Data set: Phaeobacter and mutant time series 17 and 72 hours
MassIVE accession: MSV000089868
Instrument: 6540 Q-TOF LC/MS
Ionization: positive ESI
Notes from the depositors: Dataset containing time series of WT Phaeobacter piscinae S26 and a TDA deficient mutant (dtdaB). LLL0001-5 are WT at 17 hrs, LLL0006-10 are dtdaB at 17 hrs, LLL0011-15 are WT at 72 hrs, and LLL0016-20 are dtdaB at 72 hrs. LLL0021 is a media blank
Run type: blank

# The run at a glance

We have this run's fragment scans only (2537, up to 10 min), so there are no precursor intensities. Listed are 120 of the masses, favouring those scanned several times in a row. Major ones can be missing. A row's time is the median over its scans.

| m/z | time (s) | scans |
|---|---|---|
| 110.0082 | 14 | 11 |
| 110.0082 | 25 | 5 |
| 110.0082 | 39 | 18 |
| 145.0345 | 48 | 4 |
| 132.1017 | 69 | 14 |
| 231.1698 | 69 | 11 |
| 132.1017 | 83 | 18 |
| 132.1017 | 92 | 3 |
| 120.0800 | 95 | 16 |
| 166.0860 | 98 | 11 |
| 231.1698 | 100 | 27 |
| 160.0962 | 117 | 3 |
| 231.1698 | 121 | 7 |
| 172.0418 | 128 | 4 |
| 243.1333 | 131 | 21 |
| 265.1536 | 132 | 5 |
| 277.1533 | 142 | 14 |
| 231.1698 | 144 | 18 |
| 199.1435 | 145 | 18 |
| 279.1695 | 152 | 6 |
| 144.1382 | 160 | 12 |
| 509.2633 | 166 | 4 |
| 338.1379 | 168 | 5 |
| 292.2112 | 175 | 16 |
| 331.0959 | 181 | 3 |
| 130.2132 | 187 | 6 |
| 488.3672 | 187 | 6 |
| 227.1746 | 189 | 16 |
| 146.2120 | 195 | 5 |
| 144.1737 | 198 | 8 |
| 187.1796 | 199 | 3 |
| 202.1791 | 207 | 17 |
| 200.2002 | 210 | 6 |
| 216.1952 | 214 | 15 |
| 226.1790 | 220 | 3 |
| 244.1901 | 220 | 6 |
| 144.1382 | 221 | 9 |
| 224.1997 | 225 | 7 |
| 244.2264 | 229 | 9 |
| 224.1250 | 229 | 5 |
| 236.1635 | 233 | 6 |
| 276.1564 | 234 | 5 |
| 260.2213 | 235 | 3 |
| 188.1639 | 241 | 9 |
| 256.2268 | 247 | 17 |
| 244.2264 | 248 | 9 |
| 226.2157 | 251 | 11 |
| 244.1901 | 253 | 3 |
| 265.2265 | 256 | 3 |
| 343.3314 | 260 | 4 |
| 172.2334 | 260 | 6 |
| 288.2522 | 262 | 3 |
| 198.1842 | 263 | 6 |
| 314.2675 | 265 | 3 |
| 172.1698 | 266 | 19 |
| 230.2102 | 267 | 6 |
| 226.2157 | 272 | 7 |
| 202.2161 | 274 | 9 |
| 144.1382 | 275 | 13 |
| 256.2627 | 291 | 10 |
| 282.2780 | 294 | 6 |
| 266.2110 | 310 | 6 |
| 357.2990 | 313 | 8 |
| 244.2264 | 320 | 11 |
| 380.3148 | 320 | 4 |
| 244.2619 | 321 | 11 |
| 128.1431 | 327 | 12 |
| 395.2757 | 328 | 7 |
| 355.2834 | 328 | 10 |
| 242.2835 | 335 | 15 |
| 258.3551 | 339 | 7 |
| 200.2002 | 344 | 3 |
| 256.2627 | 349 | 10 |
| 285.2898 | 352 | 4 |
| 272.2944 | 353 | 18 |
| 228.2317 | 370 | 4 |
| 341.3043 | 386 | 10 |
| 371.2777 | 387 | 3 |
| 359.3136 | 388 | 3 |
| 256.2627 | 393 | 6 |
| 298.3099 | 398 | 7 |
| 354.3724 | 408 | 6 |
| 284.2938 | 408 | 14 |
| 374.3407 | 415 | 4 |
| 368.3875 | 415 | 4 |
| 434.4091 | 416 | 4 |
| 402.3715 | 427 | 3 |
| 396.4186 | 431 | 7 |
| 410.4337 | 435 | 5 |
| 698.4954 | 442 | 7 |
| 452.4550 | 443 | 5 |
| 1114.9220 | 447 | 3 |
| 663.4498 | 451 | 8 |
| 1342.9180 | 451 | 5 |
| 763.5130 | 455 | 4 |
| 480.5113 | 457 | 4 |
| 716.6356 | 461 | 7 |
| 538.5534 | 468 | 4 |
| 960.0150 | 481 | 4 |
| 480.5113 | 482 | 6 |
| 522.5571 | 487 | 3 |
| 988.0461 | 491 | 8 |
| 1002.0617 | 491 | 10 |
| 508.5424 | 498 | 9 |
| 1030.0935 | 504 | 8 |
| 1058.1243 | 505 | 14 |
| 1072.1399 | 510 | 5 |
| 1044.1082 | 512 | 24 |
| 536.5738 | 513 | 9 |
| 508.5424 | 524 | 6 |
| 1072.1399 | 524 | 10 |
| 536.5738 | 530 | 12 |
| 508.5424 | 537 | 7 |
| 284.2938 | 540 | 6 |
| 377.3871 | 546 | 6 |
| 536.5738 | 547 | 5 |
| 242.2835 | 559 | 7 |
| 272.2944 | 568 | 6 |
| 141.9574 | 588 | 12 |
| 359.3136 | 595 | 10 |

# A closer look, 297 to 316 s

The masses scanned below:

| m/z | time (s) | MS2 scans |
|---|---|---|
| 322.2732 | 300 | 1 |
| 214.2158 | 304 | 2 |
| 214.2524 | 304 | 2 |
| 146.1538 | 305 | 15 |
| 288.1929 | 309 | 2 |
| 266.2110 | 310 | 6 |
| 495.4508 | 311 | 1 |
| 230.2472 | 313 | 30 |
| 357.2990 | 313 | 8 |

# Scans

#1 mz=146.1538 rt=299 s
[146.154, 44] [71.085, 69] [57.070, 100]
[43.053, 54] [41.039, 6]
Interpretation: Ion formula C8H20NO+; adduct and structure open. (p = 1.00). Class: Organonitrogen compounds.
Assigned peaks: 41.039: C3H5+ | 43.053: C3H7+ | 57.070: C4H9+ | 71.085: C5H11+ | 146.154: C8H20NO+ (precursor)

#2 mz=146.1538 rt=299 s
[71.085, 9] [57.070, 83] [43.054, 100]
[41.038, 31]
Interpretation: Ion formula C8H20NO+; adduct and structure open. (p = 1.00). Class: Organonitrogen compounds.
Assigned peaks: 41.038: C3H5+ | 43.054: C3H7+ | 57.070: C4H9+ | 71.085: C5H11+

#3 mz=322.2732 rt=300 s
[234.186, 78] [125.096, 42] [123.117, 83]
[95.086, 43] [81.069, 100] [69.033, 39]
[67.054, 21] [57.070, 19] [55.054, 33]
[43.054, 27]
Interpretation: Ion C20H36NO2+, likely [M+H]+ of C20H35NO2; structure open. (p = 0.99).
Assigned peaks: 43.054: C3H7+ | 55.054: C4H7+ | 57.070: C4H9+ | 67.054: C5H7+ | 69.033: C4H5O+ | 81.069: C6H9+ | 95.086: C7H11+ | 123.117: C9H15+ | 125.096: C8H13O+ | 234.186: C15H24NO+

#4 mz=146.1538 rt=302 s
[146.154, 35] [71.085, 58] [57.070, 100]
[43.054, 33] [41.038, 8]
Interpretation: Ion formula C8H20NO+; adduct and structure open. (p = 1.00). Class: Organonitrogen compounds.
Assigned peaks: 41.038: C3H5+ | 43.054: C3H7+ | 57.070: C4H9+ | 71.085: C5H11+ | 146.154: C8H20NO+ (precursor)

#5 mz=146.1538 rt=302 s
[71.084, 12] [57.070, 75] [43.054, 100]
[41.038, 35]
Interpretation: Ion formula C8H20NO+; adduct and structure open. (p = 1.00). Class: Organonitrogen compounds.
Assigned peaks: 41.038: C3H5+ | 43.054: C3H7+ | 57.070: C4H9+ | 71.084: C5H11+

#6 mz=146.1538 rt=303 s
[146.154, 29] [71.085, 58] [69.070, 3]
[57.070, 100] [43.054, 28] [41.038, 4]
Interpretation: Ion formula C8H20NO+; adduct and structure open. (p = 1.00). Class: Organonitrogen compounds.
Assigned peaks: 41.038: C3H5+ | 43.054: C3H7+ | 57.070: C4H9+ | 71.085: C5H11+ | 146.154: C8H20NO+ (precursor)

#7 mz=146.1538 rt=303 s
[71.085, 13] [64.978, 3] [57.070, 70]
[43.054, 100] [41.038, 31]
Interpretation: Ion formula C8H20NO+; adduct and structure open. (p = 1.00). Class: Organonitrogen compounds.
Assigned peaks: 41.038: C3H5+ | 43.054: C3H7+ | 57.070: C4H9+ | 71.085: C5H11+

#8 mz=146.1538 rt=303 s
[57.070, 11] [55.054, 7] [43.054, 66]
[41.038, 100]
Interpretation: Ion formula C8H20NO+; adduct and structure open. (p = 1.00).
Assigned peaks: 41.038: C3H5+ | 43.054: C3H7+ | 55.054: C4H7+ | 57.070: C4H9+

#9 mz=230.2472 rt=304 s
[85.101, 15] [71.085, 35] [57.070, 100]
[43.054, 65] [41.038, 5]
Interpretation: Ion formula C14H32NO+; adduct and structure open. (p = 1.00).
Assigned peaks: 41.038: C3H5+ | 43.054: C3H7+ | 57.070: C4H9+ | 71.085: C5H11+ | 85.101: C6H13+

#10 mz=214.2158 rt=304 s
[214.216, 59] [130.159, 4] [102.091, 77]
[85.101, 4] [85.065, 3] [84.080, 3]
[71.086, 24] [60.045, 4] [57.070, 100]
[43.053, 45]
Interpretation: Ion C13H28NO+, likely [M+H]+ of C13H27NO; structure open. (p = 0.94).
Assigned peaks: 43.053: C3H7+ | 57.070: C4H9+ | 71.086: C5H11+ | 102.091: C5H12NO+ | 130.159: C8H20N+ | 214.216: C13H28NO+ (precursor)
Chance of each structure for C13H27NO [M+H]+: N-octylpentanamide, CCCCCCCCNC(=O)CCCC (0.10) | something else (0.90)

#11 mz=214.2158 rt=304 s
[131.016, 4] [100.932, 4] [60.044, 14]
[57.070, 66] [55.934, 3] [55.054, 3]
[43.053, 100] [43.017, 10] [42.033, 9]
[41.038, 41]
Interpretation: Ion C13H28NO+, likely [M+H]+ of C13H27NO; structure open. (p = 0.96).
Assigned peaks: 41.038: C3H5+ | 42.033: C2H4N+ | 43.017: C2H3O+ | 43.053: C3H7+ | 57.070: C4H9+ | 60.044: C2H6NO+

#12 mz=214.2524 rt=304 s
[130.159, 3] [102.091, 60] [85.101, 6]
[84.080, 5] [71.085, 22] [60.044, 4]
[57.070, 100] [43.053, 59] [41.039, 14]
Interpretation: Ion formula C14H32N+; adduct and structure open. (p = 1.00). Class: Organonitrogen compounds.
Assigned peaks: 41.039: C3H5+ | 43.053: C3H7+ | 57.070: C4H9+ | 71.085: C5H11+ | 85.101: C6H13+

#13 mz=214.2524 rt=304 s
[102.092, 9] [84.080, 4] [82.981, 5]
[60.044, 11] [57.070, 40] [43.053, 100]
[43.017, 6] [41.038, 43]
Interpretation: Ion formula C14H32N+; adduct and structure open. (p = 1.00). Class: Organonitrogen compounds.
Assigned peaks: 41.038: C3H5+ | 43.053: C3H7+ | 57.070: C4H9+

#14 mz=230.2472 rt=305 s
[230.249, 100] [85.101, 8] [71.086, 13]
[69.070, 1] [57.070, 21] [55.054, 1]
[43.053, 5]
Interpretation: Ion formula C14H32NO+; adduct and structure open. (p = 1.00).
Assigned peaks: 43.053: C3H7+ | 57.070: C4H9+ | 71.086: C5H11+ | 85.101: C6H13+ | 230.249: C14H32NO+ (precursor)

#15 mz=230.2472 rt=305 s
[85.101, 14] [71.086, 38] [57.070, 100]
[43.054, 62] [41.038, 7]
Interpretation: Ion formula C14H32NO+; adduct and structure open. (p = 1.00).
Assigned peaks: 41.038: C3H5+ | 43.054: C3H7+ | 57.070: C4H9+ | 71.086: C5H11+ | 85.101: C6H13+

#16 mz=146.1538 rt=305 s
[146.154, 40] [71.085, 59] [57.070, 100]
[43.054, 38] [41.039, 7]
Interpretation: Ion formula C8H20NO+; adduct and structure open. (p = 1.00). Class: Organonitrogen compounds.
Assigned peaks: 41.039: C3H5+ | 43.054: C3H7+ | 57.070: C4H9+ | 71.085: C5H11+ | 146.154: C8H20NO+ (precursor)

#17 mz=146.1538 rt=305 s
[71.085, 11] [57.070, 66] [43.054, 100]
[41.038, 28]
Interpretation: Ion formula C8H20NO+; adduct and structure open. (p = 1.00). Class: Organonitrogen compounds.
Assigned peaks: 41.038: C3H5+ | 43.054: C3H7+ | 57.070: C4H9+ | 71.085: C5H11+

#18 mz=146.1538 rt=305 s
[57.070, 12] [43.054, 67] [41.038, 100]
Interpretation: Ion formula C8H20NO+; adduct and structure open. (p = 1.00).
Assigned peaks: 41.038: C3H5+ | 43.054: C3H7+ | 57.070: C4H9+

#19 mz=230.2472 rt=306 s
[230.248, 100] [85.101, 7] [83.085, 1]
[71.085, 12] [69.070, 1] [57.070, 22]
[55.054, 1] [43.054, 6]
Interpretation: Ion formula C14H32NO+; adduct and structure open. (p = 1.00).
Assigned peaks: 43.054: C3H7+ | 57.070: C4H9+ | 69.070: C5H9+ | 71.085: C5H11+ | 85.101: C6H13+ | 230.248: C14H32NO+ (precursor)

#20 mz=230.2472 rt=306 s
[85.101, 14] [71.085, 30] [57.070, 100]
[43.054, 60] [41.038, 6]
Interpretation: Ion formula C14H32NO+; adduct and structure open. (p = 1.00).
Assigned peaks: 41.038: C3H5+ | 43.054: C3H7+ | 57.070: C4H9+ | 71.085: C5H11+ | 85.101: C6H13+

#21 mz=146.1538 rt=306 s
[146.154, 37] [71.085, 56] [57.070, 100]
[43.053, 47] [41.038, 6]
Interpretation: Ion formula C8H20NO+; adduct and structure open. (p = 1.00). Class: Organonitrogen compounds.
Assigned peaks: 41.038: C3H5+ | 43.053: C3H7+ | 57.070: C4H9+ | 71.085: C5H11+ | 146.154: C8H20NO+ (precursor)

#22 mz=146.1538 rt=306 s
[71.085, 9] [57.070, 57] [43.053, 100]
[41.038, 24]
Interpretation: Ion formula C8H20NO+; adduct and structure open. (p = 1.00). Class: Organonitrogen compounds.
Assigned peaks: 41.038: C3H5+ | 43.053: C3H7+ | 57.070: C4H9+ | 71.085: C5H11+

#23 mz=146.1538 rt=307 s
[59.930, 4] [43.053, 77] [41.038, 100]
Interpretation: Ion formula C8H20NO+; adduct and structure open. (p = 1.00).
Assigned peaks: 41.038: C3H5+ | 43.053: C3H7+

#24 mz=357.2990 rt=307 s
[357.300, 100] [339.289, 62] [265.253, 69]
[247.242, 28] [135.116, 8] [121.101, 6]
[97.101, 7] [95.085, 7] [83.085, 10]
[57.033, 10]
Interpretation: [M+H]+ of C21H40O4. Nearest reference: MG 18:1; the fit is partial. Belongs to monoacylglycerol.
Assigned peaks: 83.085: C6H11+ | 95.085: C7H11+ | 97.101: C7H13+ | 121.101: C9H13+ | 135.116: C10H15+ | 247.242: C18H31+ | 265.253: C18H33O+ | 339.289: C21H39O3+ | 357.300: C21H41O4+ (precursor)

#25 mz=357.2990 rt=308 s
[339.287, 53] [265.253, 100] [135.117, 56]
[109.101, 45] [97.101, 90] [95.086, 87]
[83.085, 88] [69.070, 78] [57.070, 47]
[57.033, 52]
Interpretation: [M+H]+ of MG 18:1, C21H40O4. (p = 0.94).
Assigned peaks: 57.033: C3H5O+ | 57.070: C4H9+ | 69.070: C5H9+ | 83.085: C6H11+ | 95.086: C7H11+ | 97.101: C7H13+ | 109.101: C8H13+ | 135.117: C10H15+ | 265.253: C18H33O+ | 339.287: C21H39O3+

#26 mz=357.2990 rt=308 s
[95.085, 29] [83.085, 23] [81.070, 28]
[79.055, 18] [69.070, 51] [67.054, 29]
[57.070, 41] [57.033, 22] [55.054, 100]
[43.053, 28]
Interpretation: Ion C21H41O4+, likely [M+H]+ of C21H40O4; structure open. (p = 0.93). Class: Glycerolipids.
Assigned peaks: 43.053: C3H7+ | 55.054: C4H7+ | 57.033: C3H5O+ | 57.070: C4H9+ | 67.054: C5H7+ | 69.070: C5H9+ | 81.070: C6H9+ | 83.085: C6H11+ | 95.085: C7H11+

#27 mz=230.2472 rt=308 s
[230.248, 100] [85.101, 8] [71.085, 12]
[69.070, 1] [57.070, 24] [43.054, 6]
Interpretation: Ion formula C14H32NO+; adduct and structure open. (p = 1.00).
Assigned peaks: 43.054: C3H7+ | 57.070: C4H9+ | 69.070: C5H9+ | 71.085: C5H11+ | 85.101: C6H13+ | 230.248: C14H32NO+ (precursor)

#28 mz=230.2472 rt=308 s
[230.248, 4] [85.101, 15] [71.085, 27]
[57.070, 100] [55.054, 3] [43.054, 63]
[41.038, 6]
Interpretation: Ion formula C14H32NO+; adduct and structure open. (p = 1.00).
Assigned peaks: 41.038: C3H5+ | 43.054: C3H7+ | 57.070: C4H9+ | 71.085: C5H11+ | 85.101: C6H13+ | 230.248: C14H32NO+ (precursor)

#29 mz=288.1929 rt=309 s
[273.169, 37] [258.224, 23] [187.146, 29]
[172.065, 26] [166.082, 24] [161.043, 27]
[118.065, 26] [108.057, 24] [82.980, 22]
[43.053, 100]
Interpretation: Ion formula C16H27NNaO2+; adduct and structure open. Another ion of the same compound would help confirm this. (p = 0.98).
Assigned peaks: 43.053: C3H7+ | 108.057: C7H8O+• | 118.065: C8H8N+ | 161.043: C7H8NNaO2+• | 273.169: C15H24NNaO2+•

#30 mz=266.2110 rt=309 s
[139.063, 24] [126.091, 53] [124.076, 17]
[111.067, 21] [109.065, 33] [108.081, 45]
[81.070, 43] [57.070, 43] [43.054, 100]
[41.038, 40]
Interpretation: Ion C16H28NO2+, likely [M+H]+ of C16H27NO2; structure open. (p = 0.99).
Assigned peaks: 41.038: C3H5+ | 43.054: C3H7+ | 57.070: C4H9+ | 81.070: C6H9+ | 108.081: C7H10N+ | 109.065: C7H9O+ | 124.076: C7H10NO+ | 126.091: C7H12NO+ | 139.063: C7H9NO2+•

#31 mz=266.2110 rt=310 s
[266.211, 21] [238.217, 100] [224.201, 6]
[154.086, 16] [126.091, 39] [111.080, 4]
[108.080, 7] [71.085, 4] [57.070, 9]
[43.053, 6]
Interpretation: Ion formula C16H28NO2+; adduct and structure open. (p = 0.99).
Assigned peaks: 43.053: C3H7+ | 57.070: C4H9+ | 108.080: C7H10N+ | 126.091: C7H12NO+ | 154.086: C8H12NO2+ | 224.201: C14H26NO+ | 238.217: C15H28NO+ | 266.211: C16H28NO2+ (precursor)

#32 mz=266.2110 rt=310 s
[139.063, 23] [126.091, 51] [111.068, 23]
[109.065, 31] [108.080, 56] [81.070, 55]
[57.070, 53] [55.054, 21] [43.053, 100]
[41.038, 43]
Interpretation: Ion C16H28NO2+, likely [M+H]+ of C16H27NO2; structure open. (p = 0.99).
Assigned peaks: 41.038: C3H5+ | 43.053: C3H7+ | 55.054: C4H7+ | 57.070: C4H9+ | 81.070: C6H9+ | 108.080: C7H10N+ | 109.065: C7H9O+ | 126.091: C7H12NO+ | 139.063: C7H9NO2+•

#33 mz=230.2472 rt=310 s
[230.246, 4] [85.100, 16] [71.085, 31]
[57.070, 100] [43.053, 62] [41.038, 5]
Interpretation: Ion formula C14H32NO+; adduct and structure open. (p = 1.00).
Assigned peaks: 41.038: C3H5+ | 43.053: C3H7+ | 57.070: C4H9+ | 71.085: C5H11+ | 85.100: C6H13+ | 230.246: C14H32NO+ (precursor)

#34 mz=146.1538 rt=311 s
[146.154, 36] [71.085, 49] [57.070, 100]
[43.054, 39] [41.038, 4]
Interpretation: Ion formula C8H20NO+; adduct and structure open. (p = 1.00). Class: Organonitrogen compounds.
Assigned peaks: 41.038: C3H5+ | 43.054: C3H7+ | 57.070: C4H9+ | 71.085: C5H11+ | 146.154: C8H20NO+ (precursor)

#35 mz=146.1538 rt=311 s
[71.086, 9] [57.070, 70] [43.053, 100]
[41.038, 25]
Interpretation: Ion formula C8H20NO+; adduct and structure open. (p = 1.00). Class: Organonitrogen compounds.
Assigned peaks: 41.038: C3H5+ | 43.053: C3H7+ | 57.070: C4H9+ | 71.086: C5H11+

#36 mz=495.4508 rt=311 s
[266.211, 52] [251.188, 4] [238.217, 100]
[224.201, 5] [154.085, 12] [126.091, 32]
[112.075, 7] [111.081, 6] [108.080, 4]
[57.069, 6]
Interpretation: Formula candidates: C30H59N2O3+ 0.65. If right, neutral C30H58N2O3, [M+H]+. If C30H59N2O3+: peaks explained: 266.211 C16H28NO2+, 238.217 C15H28NO+, 224.201 C14H26NO+, 154.085 C8H12NO2+, 126.091 C7H12NO+, 112.075 C6H10NO+, 111.081 C7H11O+, 108.080 C7H10N+, 57.069 C4H9+.

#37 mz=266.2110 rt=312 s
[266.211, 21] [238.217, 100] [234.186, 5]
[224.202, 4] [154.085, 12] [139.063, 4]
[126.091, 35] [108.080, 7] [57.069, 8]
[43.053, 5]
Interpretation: Ion formula C16H28NO2+; adduct and structure open. (p = 0.99).
Assigned peaks: 43.053: C3H7+ | 57.069: C4H9+ | 108.080: C7H10N+ | 126.091: C7H12NO+ | 154.085: C8H12NO2+ | 224.202: C14H26NO+ | 234.186: C15H24NO+ | 238.217: C15H28NO+ | 266.211: C16H28NO2+ (precursor)

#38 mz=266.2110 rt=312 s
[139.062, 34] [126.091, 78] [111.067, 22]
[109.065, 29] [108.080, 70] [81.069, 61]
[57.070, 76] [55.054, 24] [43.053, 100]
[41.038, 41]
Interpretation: Ion C16H28NO2+, likely [M+H]+ of C16H27NO2; structure open. (p = 0.99).
Assigned peaks: 41.038: C3H5+ | 43.053: C3H7+ | 55.054: C4H7+ | 57.070: C4H9+ | 81.069: C6H9+ | 108.080: C7H10N+ | 109.065: C7H9O+ | 126.091: C7H12NO+ | 139.062: C7H9NO2+•

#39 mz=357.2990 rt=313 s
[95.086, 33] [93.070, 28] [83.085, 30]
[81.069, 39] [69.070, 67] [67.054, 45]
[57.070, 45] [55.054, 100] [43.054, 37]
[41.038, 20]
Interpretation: [M+H]+ of C21H40O4. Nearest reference: MG 18:1; the fit is partial. Could also be Dihexyl nonanedioate. Class: monoacylglycerol.
Assigned peaks: 55.054: C4H7+ | 57.070: C4H9+ | 67.054: C5H7+ | 69.070: C5H9+ | 81.069: C6H9+ | 83.085: C6H11+ | 93.070: C7H9+ | 95.086: C7H11+

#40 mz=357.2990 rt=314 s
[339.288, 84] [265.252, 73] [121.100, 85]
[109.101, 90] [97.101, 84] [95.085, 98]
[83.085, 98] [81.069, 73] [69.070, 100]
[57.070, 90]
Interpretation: A weak lead: MG 18:1, C21H40O4, [M+H]+. (p = 0.50).
Assigned peaks: 57.070: C4H9+ | 69.070: C5H9+ | 81.069: C6H9+ | 83.085: C6H11+ | 95.085: C7H11+ | 97.101: C7H13+ | 109.101: C8H13+ | 121.100: C9H13+ | 265.252: C18H33O+ | 339.288: C21H39O3+

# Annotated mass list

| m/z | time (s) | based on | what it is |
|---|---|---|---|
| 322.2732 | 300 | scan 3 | probably C20H35NO2 [M+H]+ |
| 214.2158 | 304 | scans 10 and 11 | probably C13H27NO [M+H]+ |
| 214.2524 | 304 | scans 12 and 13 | C14H32N+ |
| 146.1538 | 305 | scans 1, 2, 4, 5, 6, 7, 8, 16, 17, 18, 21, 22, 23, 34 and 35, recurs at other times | C8H20NO+ (perhaps background, or a peak's tail) |
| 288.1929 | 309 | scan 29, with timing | probably [M+Na]+ of the molecule that gives 266.2110 (C16H27NO2) |
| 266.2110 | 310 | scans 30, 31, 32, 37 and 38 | probably C16H27NO2 [M+H]+ |
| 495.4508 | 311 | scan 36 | unknown |
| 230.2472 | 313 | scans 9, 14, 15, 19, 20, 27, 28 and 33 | C14H32NO+ |
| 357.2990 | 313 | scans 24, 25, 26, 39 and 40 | MG 18:1, C21H40O4 [M+H]+ |

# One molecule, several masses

- At 310 s, 2 masses probably come from one molecule, C16H27NO2: 266.2110 [M+H]+ and 288.1929 [M+Na]+.